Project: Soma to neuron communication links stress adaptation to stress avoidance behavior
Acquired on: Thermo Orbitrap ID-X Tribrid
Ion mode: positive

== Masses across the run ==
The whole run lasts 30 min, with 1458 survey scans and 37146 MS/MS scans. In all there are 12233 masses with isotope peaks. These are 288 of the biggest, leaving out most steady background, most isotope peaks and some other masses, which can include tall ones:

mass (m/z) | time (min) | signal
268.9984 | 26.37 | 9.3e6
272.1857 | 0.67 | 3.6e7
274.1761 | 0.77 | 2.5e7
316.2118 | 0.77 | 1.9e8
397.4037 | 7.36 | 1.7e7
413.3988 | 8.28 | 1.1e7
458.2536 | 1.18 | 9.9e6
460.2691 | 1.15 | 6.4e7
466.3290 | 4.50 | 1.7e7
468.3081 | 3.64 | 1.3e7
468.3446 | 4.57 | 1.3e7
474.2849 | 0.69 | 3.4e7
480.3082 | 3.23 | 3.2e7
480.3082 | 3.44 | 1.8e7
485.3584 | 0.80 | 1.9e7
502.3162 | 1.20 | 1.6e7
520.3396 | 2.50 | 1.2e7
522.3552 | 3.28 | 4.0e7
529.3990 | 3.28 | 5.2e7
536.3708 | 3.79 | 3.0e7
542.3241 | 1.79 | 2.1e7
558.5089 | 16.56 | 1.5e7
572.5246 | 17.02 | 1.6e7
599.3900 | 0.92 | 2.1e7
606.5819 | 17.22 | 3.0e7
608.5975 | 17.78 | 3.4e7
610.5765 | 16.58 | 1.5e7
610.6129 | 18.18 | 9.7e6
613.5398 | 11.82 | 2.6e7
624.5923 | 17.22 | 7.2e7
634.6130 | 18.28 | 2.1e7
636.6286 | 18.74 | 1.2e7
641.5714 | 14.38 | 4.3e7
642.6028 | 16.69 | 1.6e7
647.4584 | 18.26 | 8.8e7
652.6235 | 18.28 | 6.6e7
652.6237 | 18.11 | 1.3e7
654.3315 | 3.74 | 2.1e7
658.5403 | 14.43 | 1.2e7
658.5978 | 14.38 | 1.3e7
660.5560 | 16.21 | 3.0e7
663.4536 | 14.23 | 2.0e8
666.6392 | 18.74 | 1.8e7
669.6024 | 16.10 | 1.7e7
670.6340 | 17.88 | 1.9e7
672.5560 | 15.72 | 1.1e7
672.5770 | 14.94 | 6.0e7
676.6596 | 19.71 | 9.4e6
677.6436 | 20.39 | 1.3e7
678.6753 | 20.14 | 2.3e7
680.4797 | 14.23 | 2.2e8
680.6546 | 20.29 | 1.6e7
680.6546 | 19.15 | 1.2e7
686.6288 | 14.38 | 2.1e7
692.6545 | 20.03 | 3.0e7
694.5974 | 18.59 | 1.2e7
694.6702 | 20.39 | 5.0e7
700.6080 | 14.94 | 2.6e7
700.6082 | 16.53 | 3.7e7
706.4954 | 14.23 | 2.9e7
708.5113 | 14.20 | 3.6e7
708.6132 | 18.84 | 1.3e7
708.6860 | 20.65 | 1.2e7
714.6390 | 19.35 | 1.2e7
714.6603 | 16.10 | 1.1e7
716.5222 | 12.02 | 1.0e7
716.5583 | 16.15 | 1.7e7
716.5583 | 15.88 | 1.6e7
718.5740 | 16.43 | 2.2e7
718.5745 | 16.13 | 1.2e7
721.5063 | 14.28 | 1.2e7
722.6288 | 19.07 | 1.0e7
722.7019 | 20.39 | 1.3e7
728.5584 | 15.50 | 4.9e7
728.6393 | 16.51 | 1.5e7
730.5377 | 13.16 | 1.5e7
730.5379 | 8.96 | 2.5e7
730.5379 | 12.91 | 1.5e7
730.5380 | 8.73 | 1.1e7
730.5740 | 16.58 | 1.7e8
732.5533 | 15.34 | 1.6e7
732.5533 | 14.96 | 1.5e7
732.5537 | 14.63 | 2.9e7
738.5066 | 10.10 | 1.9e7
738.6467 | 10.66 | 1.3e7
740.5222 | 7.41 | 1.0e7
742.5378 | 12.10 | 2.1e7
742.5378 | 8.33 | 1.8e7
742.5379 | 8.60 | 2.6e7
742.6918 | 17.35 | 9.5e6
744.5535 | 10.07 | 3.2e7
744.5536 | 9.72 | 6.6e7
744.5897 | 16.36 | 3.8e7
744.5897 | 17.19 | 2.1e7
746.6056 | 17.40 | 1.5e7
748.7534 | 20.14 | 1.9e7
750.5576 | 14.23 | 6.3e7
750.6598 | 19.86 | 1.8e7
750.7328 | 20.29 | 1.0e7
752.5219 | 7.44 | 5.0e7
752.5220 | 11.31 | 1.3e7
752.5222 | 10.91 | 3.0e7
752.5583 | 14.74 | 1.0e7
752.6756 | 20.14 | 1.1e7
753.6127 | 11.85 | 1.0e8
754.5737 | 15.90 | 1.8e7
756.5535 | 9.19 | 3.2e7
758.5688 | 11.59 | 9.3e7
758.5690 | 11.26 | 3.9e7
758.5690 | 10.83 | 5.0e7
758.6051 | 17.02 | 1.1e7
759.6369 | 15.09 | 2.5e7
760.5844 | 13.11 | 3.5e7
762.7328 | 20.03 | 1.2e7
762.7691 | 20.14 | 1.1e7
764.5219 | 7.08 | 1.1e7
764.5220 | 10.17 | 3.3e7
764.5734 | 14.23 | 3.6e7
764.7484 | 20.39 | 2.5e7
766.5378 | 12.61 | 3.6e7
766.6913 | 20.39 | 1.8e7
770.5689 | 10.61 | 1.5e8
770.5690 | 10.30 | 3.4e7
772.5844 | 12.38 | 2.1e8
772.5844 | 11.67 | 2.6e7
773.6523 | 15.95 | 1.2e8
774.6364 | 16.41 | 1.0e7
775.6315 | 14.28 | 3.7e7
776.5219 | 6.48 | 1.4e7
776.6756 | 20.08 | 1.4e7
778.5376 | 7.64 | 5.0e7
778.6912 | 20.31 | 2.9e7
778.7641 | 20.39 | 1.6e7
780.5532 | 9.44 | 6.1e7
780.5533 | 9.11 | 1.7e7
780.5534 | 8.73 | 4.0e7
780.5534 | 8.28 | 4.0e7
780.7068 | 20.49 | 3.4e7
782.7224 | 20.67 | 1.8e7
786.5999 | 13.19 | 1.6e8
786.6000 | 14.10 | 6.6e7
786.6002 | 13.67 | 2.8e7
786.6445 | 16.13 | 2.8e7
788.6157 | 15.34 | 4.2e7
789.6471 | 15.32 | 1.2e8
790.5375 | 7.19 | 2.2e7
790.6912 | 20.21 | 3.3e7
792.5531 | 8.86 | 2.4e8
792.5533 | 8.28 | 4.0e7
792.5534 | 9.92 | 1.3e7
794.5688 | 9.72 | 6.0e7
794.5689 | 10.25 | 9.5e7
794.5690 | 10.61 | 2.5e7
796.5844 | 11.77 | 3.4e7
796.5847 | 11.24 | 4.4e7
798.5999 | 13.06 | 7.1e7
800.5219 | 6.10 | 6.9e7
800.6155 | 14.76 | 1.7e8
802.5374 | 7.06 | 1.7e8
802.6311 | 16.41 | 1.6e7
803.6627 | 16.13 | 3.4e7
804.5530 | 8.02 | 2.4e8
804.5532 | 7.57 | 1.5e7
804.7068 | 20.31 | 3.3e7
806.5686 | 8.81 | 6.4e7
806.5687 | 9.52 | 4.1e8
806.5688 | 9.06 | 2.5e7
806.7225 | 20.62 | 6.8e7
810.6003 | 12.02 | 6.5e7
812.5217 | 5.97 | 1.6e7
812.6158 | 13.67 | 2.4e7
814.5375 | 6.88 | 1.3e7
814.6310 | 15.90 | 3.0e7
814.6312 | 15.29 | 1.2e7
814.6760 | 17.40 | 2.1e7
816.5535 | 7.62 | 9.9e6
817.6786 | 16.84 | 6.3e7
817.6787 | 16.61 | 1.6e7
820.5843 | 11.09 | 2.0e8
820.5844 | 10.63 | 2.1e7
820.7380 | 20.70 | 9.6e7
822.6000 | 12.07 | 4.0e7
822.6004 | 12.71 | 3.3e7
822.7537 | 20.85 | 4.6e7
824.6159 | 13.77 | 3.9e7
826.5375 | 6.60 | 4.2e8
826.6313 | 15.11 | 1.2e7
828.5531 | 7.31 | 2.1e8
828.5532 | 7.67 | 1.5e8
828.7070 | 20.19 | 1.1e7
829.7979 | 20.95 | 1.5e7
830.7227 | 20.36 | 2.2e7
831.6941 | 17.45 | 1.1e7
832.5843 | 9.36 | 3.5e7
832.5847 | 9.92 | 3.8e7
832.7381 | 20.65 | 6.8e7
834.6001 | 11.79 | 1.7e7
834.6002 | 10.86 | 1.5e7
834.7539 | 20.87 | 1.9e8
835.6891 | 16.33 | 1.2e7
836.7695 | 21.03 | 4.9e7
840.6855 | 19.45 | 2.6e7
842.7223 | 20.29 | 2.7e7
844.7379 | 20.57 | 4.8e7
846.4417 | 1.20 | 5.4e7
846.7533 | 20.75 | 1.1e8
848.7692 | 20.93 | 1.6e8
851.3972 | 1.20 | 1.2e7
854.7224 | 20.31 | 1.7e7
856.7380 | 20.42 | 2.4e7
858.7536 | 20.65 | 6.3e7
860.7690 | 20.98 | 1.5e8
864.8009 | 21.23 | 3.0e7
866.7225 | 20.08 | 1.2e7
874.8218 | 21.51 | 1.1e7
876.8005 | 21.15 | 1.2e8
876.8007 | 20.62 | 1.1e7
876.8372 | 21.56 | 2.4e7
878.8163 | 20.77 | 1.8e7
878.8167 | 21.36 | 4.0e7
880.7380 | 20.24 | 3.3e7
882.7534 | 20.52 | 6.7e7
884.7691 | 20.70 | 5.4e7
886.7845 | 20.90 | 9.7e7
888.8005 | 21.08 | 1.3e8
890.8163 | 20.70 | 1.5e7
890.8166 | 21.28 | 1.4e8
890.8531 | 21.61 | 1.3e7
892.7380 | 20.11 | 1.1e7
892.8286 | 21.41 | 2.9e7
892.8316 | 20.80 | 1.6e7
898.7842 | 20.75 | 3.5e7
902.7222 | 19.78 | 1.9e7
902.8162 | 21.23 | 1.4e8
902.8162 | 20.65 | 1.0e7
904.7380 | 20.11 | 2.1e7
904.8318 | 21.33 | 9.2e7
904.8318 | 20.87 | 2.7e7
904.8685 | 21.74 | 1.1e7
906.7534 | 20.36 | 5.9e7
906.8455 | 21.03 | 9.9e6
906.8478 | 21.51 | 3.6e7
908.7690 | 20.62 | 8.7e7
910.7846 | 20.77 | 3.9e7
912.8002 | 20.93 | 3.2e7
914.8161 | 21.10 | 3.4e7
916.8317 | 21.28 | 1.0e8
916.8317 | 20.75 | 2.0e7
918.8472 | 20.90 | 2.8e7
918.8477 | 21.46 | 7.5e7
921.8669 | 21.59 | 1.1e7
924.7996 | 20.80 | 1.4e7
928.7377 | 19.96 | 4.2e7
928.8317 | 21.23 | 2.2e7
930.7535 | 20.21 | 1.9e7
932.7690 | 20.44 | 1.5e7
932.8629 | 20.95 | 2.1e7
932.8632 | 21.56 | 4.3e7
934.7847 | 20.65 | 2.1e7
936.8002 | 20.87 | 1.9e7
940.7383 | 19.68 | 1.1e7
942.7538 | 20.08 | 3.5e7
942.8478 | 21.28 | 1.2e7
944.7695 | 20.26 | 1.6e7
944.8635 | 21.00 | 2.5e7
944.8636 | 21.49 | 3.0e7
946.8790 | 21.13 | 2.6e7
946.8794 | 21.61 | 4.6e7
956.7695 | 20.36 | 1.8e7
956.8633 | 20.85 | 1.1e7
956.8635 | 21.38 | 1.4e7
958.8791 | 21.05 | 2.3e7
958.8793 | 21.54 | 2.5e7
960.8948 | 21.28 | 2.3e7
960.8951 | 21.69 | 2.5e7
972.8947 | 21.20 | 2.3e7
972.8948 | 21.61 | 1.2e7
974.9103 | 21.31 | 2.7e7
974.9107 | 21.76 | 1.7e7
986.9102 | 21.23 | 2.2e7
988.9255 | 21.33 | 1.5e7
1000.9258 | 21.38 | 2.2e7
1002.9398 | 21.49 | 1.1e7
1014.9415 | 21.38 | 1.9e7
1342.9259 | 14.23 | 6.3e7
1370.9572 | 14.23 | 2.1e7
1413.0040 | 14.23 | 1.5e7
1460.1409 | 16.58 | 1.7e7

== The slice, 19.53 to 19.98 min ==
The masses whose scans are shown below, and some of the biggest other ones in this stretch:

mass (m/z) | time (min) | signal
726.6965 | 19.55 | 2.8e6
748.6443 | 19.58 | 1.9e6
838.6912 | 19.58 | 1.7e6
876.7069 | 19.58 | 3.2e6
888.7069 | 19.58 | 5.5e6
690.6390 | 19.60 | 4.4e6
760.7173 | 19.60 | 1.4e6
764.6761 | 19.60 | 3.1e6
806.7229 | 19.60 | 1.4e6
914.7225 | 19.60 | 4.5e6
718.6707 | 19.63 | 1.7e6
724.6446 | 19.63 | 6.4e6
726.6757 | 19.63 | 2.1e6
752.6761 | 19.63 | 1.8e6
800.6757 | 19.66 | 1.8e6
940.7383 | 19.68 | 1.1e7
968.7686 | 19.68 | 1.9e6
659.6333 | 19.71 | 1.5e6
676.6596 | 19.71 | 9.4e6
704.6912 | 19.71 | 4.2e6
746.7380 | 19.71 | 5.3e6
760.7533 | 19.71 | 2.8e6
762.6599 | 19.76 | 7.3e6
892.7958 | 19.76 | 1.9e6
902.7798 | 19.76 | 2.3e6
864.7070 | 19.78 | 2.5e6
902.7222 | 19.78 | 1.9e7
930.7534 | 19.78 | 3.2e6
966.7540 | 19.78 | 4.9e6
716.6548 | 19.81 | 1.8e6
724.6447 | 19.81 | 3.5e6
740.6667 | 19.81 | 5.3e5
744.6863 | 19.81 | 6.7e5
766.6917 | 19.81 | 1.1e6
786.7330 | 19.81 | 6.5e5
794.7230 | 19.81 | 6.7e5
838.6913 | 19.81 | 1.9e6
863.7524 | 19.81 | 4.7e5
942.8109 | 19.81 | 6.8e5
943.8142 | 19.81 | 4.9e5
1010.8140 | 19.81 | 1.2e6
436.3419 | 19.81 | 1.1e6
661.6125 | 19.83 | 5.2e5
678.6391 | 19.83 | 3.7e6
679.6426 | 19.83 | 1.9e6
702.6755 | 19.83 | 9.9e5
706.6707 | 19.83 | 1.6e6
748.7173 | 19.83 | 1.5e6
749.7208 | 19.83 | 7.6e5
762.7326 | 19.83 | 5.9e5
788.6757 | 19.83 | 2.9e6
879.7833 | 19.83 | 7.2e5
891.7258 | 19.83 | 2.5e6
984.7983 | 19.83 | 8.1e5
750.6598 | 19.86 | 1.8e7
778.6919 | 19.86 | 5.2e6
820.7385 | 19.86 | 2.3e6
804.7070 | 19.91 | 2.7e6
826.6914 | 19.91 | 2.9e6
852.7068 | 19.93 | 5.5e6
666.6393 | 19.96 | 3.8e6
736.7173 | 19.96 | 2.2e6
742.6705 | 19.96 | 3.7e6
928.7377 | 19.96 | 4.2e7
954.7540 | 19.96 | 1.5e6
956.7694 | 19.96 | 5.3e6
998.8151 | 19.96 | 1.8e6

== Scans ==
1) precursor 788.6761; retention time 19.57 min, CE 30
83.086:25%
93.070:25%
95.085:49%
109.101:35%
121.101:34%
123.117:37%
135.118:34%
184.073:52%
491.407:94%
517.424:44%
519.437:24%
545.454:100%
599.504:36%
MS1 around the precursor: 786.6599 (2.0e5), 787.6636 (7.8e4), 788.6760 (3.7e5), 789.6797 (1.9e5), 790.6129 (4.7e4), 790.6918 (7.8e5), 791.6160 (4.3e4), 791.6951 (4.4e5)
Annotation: Lipid: TG 46:4 (C49H86O6, [M+NH4]+).
Fragment ions:
  83.086 C6H11+
  93.070 C7H9+
  95.085 C7H11+
  109.101 C8H13+
  121.101 C9H13+
  123.117 C9H15+
  491.407 C31H55O4+
  517.424 C33H57O4+
  545.454 C35H61O4+
  599.504 C39H67O4+ loss of C10H23NO2

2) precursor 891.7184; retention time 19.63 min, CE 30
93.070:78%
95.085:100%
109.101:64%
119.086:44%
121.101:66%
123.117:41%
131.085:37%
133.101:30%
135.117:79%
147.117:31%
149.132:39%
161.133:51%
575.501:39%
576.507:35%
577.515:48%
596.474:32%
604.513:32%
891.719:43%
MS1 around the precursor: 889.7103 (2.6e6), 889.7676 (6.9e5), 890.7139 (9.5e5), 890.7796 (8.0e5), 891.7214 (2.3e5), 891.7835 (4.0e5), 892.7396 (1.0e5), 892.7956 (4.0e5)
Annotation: The ion is C56H95N2O6+. This ion alone may not settle the call. Estimated probability 0.93.
Fragment ions:
  93.070 C7H9+
  95.085 C7H11+
  109.101 C8H13+
  119.086 C9H11+
  121.101 C9H13+
  123.117 C9H15+
  131.085 C10H11+
  133.101 C10H13+
  135.117 C10H15+
  147.117 C11H15+
  149.132 C11H17+
  161.133 C12H17+
  575.501 C37H67O4+
  577.515 C32H69N2O6+
  596.474 C34H64N2O6+•
  891.719 C56H95N2O6+ precursor

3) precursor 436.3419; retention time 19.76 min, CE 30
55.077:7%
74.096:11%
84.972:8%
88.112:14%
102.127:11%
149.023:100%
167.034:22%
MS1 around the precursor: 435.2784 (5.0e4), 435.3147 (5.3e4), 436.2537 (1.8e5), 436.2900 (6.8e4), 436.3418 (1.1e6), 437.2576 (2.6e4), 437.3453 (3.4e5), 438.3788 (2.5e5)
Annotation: Ion C26H46NO4+, likely [M+NH4]+ of C26H42O4; structure open. Estimated probability 0.92. Likely class: Benzene and substituted derivatives.
Fragment ions:
  149.023 C8H5O3+
  167.034 C8H7O4+

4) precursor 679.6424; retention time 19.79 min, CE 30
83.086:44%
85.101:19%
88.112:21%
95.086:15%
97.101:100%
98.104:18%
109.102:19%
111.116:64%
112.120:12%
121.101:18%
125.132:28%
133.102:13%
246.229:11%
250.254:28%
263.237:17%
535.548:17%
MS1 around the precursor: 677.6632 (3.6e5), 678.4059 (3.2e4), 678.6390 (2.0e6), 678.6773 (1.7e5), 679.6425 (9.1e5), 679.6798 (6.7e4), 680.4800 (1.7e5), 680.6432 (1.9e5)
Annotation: Tentative composition C43H84NO4+. The selected precursor is its M+1 isotope peak. Estimated probability 0.83.

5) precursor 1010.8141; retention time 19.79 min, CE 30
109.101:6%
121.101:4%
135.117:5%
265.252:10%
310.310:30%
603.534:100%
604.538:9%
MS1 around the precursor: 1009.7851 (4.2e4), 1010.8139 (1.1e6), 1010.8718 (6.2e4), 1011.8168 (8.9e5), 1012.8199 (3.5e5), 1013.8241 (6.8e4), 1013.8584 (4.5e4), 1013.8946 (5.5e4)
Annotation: Ion C59H113NO9P+, likely [M+H]+ of C59H112NO9P; structure open. Estimated probability 0.94. Likely class: Glycerophospholipids.
Fragment ions:
  109.101 C8H13+
  121.101 C9H13+
  135.117 C10H15+
  265.252 C18H33O+
  310.310 C20H40NO+
  603.534 C39H71O4+
Ranked candidates for C59H112NO9P [M+H]+:
  CCCCCCCCC=CCCCCCCCC(=O)OCC(COP(=O)(O)OCCNC(=O)CCCCCCCCCCCCCCCCC)OC(=O)CCCCCCCC=CCCCCCCCC (0.44)
  something else (0.56)

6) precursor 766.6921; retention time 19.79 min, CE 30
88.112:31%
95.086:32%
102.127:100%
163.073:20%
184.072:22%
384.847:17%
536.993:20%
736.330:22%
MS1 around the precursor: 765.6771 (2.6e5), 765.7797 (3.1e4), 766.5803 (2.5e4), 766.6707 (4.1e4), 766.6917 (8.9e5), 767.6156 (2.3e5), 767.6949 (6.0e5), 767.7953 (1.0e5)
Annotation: Tentative composition C47H92NO6+. This scan alone may not settle the call. Estimated probability 0.83.
Fragment ions:
  95.086 C7H11+

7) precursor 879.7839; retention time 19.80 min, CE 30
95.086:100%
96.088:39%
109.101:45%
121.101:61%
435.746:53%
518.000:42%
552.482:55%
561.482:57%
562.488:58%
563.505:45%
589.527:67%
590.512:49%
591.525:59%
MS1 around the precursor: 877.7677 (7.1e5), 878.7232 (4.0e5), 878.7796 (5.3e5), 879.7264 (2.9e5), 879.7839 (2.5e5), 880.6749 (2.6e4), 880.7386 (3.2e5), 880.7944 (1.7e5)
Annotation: Tentative composition C54H104NO7+. The selected precursor is its M+1 isotope peak. The spectrum may be mixed.

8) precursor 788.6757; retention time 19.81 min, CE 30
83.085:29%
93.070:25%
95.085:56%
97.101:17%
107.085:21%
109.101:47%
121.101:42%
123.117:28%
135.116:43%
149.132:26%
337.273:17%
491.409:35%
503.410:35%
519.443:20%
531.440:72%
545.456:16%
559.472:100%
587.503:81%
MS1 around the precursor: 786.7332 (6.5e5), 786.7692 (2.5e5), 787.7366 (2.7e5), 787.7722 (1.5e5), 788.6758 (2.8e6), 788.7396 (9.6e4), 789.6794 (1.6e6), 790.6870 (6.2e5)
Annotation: The ion is C49H90NO6+. Estimated probability 0.97. Likely class: Glycerolipids.
Fragment ions:
  83.085 C6H11+
  93.070 C7H9+
  95.085 C7H11+
  97.101 C7H13+
  107.085 C8H11+
  109.101 C8H13+
  121.101 C9H13+
  123.117 C9H15+
  135.116 C10H15+
  149.132 C11H17+
  337.273 C21H37O3+
  491.409 C31H55O4+
  531.440 C34H59O4+
  545.456 C35H61O4+
  559.472 C36H63O4+
  587.503 C38H67O4+

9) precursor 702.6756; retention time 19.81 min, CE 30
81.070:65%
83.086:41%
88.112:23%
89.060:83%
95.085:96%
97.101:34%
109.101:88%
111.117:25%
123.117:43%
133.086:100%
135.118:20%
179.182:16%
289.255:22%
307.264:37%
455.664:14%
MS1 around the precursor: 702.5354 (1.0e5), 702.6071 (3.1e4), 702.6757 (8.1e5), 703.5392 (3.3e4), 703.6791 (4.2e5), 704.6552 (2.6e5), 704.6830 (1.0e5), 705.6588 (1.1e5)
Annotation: Fragments with one fitting formula: 133.086 C6H13O3+, 123.117 C9H15+, 109.101 C8H13+, 97.101 C7H13+, 95.085 C7H11+, 89.060 C4H9O2+, 88.112 C5H14N+, 83.086 C6H11+, 81.070 C6H9+. Commonly read as 133.086 (polyethylene glycol unit), 89.060 (polyethylene glycol unit), though other structures fit.

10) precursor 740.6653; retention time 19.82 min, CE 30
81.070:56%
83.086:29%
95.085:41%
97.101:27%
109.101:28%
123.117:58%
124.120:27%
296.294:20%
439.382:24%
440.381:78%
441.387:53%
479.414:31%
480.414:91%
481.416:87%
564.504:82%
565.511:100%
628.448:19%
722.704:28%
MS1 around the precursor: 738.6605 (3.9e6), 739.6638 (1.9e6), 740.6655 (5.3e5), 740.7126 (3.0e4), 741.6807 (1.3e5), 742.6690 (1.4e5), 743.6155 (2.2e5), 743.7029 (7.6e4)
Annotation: Fragments with one fitting formula: 109.101 C8H13+, 97.101 C7H13+, 95.085 C7H11+, 83.086 C6H11+, 81.070 C6H9+.

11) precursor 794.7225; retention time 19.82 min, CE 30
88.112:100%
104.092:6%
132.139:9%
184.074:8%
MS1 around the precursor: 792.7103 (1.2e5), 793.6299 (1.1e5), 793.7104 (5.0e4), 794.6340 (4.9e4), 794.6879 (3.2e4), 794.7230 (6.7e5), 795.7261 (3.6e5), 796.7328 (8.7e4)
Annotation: Tentative composition C49H96NO6+. Estimated probability 0.53.
Fragment ions:
  88.112 C5H14N+
  132.139 C7H18NO+

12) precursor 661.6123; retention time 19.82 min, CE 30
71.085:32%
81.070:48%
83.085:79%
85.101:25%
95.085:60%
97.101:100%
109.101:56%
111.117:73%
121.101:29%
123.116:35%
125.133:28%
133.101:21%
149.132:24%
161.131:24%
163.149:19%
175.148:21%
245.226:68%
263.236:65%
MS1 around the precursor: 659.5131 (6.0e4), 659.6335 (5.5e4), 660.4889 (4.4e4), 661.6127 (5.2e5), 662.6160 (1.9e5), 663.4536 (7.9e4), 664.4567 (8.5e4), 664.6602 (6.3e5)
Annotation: Tentative composition C43H81O4+. Estimated probability 0.75.
Fragment ions:
  71.085 C5H11+
  81.070 C6H9+
  83.085 C6H11+
  85.101 C6H13+
  95.085 C7H11+
  97.101 C7H13+
  109.101 C8H13+
  111.117 C8H15+
  121.101 C9H13+
  123.116 C9H15+
  125.133 C9H17+
  133.101 C10H13+
  149.132 C11H17+
  161.131 C12H17+
  163.149 C12H19+
  175.148 C13H19+
  245.226 C18H29+
  263.236 C18H31O+

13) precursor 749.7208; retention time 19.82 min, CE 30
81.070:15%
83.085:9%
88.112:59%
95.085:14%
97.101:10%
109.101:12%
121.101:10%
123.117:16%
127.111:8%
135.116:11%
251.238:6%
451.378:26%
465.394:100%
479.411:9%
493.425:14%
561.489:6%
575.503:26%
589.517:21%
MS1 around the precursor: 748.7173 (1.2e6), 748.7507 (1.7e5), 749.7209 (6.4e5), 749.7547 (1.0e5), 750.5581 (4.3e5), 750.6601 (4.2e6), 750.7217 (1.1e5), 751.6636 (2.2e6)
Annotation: Fragments with one fitting formula: 135.116 C10H15+, 127.111 C8H15O+, 123.117 C9H15+, 121.101 C9H13+, 109.101 C8H13+, 97.101 C7H13+, 95.085 C7H11+, 88.112 C5H14N+, 83.085 C6H11+, 81.070 C6H9+.

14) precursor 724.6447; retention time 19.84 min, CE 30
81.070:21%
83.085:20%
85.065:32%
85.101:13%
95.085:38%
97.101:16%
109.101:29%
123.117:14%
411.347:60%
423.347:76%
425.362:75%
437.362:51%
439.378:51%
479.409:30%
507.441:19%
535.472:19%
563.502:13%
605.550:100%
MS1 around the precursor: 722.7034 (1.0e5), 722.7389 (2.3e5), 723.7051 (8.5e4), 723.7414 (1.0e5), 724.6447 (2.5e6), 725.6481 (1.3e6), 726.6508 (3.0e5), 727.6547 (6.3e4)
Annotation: Level 3: TG 41:1 | C44H82O6 | [M+NH4]+.
Fragment ions:
  81.070 C6H9+
  83.085 C6H11+
  85.065 C5H9O+
  85.101 C6H13+
  95.085 C7H11+
  97.101 C7H13+
  109.101 C8H13+
  123.117 C9H15+
  411.347 C25H47O4+
  423.347 C26H47O4+
  425.362 C26H49O4+
  437.362 C27H49O4+
  439.378 C27H51O4+
  479.409 C30H55O4+
  507.441 C32H59O4+
  535.472 C34H63O4+ loss of C10H23NO2
  563.502 C36H67O4+ loss of C8H19NO2
  605.550 C39H73O4+ loss of C5H13NO2

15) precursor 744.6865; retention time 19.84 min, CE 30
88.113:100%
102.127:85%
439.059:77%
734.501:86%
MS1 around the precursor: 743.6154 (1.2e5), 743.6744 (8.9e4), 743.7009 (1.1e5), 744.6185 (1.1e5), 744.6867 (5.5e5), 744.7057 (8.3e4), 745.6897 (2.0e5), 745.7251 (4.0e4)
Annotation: Tentative composition C48H90NO4+. This scan alone may not settle the call. Estimated probability 0.70.

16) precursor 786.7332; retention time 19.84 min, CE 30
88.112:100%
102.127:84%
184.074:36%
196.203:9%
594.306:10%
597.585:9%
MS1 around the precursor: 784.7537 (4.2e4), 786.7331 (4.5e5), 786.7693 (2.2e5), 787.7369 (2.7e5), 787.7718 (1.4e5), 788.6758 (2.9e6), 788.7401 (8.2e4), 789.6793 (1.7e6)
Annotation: Fragments with one fitting formula: 102.127 C6H16N+, 88.112 C5H14N+.

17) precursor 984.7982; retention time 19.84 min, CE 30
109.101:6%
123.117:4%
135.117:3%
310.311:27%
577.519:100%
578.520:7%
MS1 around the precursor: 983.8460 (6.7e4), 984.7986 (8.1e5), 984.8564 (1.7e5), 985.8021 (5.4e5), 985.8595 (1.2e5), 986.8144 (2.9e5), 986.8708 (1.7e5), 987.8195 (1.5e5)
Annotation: [M+H]+ of C57H110NO9P; a weak lead is CCCCCCCCC=CCCCCCCCCCCCCCC(=O)OC(COC(=O)CCCCCCCCC)COP(=O)(O)OCCNC(=O)CCCCCCCCCCCCCCCCC or something close to it. Estimated probability 0.52. Likely class: Glycerophospholipids.
Fragment ions:
  109.101 C8H13+
  123.117 C9H15+
  310.311 C20H40NO+
  577.519 C37H69O4+

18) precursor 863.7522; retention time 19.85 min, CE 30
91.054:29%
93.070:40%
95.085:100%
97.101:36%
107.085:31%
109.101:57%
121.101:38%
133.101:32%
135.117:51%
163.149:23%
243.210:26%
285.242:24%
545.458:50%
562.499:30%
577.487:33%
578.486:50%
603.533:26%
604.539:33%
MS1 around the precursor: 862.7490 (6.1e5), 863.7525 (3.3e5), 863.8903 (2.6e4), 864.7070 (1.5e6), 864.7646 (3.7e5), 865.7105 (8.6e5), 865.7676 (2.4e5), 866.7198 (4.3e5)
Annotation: Tentative composition C53H100NO7+. The selected precursor is its M+1 isotope peak. Estimated probability 0.81.

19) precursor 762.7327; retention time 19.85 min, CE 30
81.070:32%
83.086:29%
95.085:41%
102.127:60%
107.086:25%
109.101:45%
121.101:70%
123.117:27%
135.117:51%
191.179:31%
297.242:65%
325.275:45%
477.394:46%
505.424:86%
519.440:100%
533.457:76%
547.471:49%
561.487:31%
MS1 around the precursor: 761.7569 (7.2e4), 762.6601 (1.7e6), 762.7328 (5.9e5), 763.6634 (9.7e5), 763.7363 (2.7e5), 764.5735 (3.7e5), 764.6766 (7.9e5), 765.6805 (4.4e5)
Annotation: Fragments with one fitting formula: 135.117 C10H15+, 123.117 C9H15+, 121.101 C9H13+, 109.101 C8H13+, 107.086 C8H11+, 102.127 C6H16N+, 95.085 C7H11+, 83.086 C6H11+, 81.070 C6H9+. The spectrum may be mixed.

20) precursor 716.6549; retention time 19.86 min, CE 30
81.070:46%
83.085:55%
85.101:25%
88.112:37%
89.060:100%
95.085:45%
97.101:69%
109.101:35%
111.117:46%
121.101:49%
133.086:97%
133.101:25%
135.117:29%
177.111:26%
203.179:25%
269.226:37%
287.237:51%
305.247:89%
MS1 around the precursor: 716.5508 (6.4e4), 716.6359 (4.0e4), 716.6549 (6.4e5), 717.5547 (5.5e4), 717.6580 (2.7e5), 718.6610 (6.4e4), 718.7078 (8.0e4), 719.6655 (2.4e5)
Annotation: Tentative composition C46H86NO4+. Estimated probability 0.61.
Fragment ions:
  81.070 C6H9+
  83.085 C6H11+
  85.101 C6H13+
  95.085 C7H11+
  97.101 C7H13+
  109.101 C8H13+
  111.117 C8H15+
  121.101 C9H13+
  133.101 C10H13+
  135.117 C10H15+
  203.179 C15H23+
  269.226 C20H29+
  287.237 C20H31O+
  305.247 C20H33O2+

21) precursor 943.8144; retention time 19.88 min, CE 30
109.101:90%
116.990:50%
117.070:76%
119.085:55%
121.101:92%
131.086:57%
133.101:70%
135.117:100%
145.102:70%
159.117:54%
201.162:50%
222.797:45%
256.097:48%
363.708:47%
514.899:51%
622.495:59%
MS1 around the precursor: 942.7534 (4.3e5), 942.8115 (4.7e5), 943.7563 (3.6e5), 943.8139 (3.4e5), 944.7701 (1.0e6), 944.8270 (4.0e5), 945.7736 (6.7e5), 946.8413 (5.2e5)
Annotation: Tentative composition C59H108NO7+. The selected precursor is its M+1 isotope peak. Estimated probability 0.79. The spectrum may be mixed.

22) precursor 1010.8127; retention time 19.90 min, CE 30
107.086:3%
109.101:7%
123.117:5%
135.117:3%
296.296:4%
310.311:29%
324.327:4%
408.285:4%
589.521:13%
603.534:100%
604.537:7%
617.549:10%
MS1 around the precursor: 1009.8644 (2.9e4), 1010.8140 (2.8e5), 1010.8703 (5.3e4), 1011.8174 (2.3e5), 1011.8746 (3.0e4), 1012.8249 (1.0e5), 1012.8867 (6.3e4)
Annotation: Ion C59H113NO9P+, likely [M+H]+ of C59H112NO9P; structure open. Estimated probability 0.92. Likely class: Glycerophospholipids.
Fragment ions:
  109.101 C8H13+
  123.117 C9H15+
  310.311 C20H40NO+
  603.534 C39H71O4+
  617.549 C40H73O4+
Ranked candidates for C59H112NO9P [M+H]+:
  CCCCCCCCC=CCCCCCCCC(=O)OCC(COP(=O)(O)OCCNC(=O)CCCCCCCCCCCCCCCCC)OC(=O)CCCCCCCC=CCCCCCCCC (0.44)
  something else (0.56)

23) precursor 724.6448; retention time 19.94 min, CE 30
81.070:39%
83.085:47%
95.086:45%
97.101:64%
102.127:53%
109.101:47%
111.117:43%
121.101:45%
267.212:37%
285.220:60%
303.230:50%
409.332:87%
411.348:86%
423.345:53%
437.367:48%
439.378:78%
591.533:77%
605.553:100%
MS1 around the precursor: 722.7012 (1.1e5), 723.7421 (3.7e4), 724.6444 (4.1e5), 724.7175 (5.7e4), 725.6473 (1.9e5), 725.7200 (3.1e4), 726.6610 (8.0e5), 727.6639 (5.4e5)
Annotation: The ion is C44H86NO6+. Estimated probability 0.92. Likely class: Glycerolipids.
Fragment ions:
  81.070 C6H9+
  83.085 C6H11+
  95.086 C7H11+
  97.101 C7H13+
  109.101 C8H13+
  111.117 C8H15+
  121.101 C9H13+
  285.220 C20H29O+
  423.345 C26H47O4+
  439.378 C27H51O4+
  591.533 C38H71O4+ loss of C6H15NO2
  605.553 C42H71NO+•

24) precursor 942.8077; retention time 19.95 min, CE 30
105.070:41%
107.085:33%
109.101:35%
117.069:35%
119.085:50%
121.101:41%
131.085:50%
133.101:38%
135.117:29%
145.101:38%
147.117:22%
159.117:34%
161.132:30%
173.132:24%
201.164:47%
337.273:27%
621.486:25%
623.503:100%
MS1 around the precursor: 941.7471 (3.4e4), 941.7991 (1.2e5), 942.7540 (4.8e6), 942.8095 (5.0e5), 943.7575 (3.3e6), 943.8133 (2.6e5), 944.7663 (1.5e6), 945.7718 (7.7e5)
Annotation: Fragments with one fitting formula: 173.132 C13H17+, 161.132 C12H17+, 159.117 C12H15+, 147.117 C11H15+, 145.101 C11H13+, 135.117 C10H15+, 133.101 C10H13+, 131.085 C10H11+, 121.101 C9H13+, 119.085 C9H11+, 117.069 C9H9+, 109.101 C8H13+, 107.085 C8H11+, 105.070 C8H9+. The spectrum may be mixed.

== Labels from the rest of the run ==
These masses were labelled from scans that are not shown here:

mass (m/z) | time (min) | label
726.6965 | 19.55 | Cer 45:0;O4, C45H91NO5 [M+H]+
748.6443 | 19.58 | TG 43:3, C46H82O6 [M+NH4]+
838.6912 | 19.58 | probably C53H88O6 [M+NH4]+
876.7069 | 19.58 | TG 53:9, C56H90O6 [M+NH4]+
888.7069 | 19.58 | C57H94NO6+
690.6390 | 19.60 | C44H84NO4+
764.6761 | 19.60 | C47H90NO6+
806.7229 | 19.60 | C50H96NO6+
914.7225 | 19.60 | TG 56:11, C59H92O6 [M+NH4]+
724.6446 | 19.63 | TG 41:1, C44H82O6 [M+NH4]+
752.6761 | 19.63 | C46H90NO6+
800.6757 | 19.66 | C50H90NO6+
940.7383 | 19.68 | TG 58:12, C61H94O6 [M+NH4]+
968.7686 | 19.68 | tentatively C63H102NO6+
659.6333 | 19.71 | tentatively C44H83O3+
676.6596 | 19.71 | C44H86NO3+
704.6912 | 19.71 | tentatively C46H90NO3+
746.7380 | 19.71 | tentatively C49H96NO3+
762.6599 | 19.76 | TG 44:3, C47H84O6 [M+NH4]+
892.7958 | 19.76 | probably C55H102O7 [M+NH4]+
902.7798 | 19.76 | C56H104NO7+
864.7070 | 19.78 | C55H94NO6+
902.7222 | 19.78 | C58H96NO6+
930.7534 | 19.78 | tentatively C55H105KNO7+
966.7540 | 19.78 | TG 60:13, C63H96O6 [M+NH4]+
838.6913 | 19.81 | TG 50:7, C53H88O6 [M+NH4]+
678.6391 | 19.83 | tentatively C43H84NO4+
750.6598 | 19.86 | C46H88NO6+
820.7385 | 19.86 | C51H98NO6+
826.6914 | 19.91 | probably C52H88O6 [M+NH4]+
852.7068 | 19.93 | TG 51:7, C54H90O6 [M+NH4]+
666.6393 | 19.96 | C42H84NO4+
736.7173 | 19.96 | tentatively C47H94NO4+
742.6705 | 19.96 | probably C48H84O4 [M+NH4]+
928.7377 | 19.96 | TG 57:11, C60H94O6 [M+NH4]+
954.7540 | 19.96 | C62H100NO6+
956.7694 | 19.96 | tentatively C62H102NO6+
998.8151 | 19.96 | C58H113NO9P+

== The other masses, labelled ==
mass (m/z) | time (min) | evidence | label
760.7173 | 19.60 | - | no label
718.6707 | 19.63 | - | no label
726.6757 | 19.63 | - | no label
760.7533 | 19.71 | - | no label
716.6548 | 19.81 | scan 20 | tentatively C46H86NO4+
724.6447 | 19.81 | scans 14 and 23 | TG 41:1, C44H82O6 [M+NH4]+
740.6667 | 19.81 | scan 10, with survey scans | probably an isotope peak of 738.6604
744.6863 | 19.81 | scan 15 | tentatively C48H90NO4+
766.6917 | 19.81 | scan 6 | tentatively C47H92NO6+
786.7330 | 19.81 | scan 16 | no label
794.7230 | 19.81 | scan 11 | tentatively C49H96NO6+
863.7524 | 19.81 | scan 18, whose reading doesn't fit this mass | no label
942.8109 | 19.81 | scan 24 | no label
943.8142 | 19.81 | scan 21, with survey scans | probably an isotope peak of 942.8109
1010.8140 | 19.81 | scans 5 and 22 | probably C59H112NO9P [M+H]+
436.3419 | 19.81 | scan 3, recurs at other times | probably C26H42O4 [M+NH4]+ (perhaps background, or a peak's tail)
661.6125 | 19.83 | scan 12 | tentatively C43H81O4+
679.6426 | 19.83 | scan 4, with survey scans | probably an isotope peak of 678.6391
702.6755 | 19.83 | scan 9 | no label
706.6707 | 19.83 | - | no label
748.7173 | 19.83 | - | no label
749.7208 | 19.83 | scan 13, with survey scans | probably an isotope peak of 748.7173
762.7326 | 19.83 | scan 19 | no label
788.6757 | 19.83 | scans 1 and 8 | TG 46:4, C49H86O6 [M+NH4]+
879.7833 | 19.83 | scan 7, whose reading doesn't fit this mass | no label
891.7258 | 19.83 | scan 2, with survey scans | probably an isotope peak of 890.7225, and not the ion that its scan alone suggests
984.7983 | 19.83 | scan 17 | tentatively CCCCCCCCC=CCCCCCCCCCCCCCC(=O)OC(COC(=O)CCCCCCCCC)COP(=O)(O)OCCNC(=O)CCCCCCCCCCCCCCCCC or an isomer, C57H110NO9P [M+H]+
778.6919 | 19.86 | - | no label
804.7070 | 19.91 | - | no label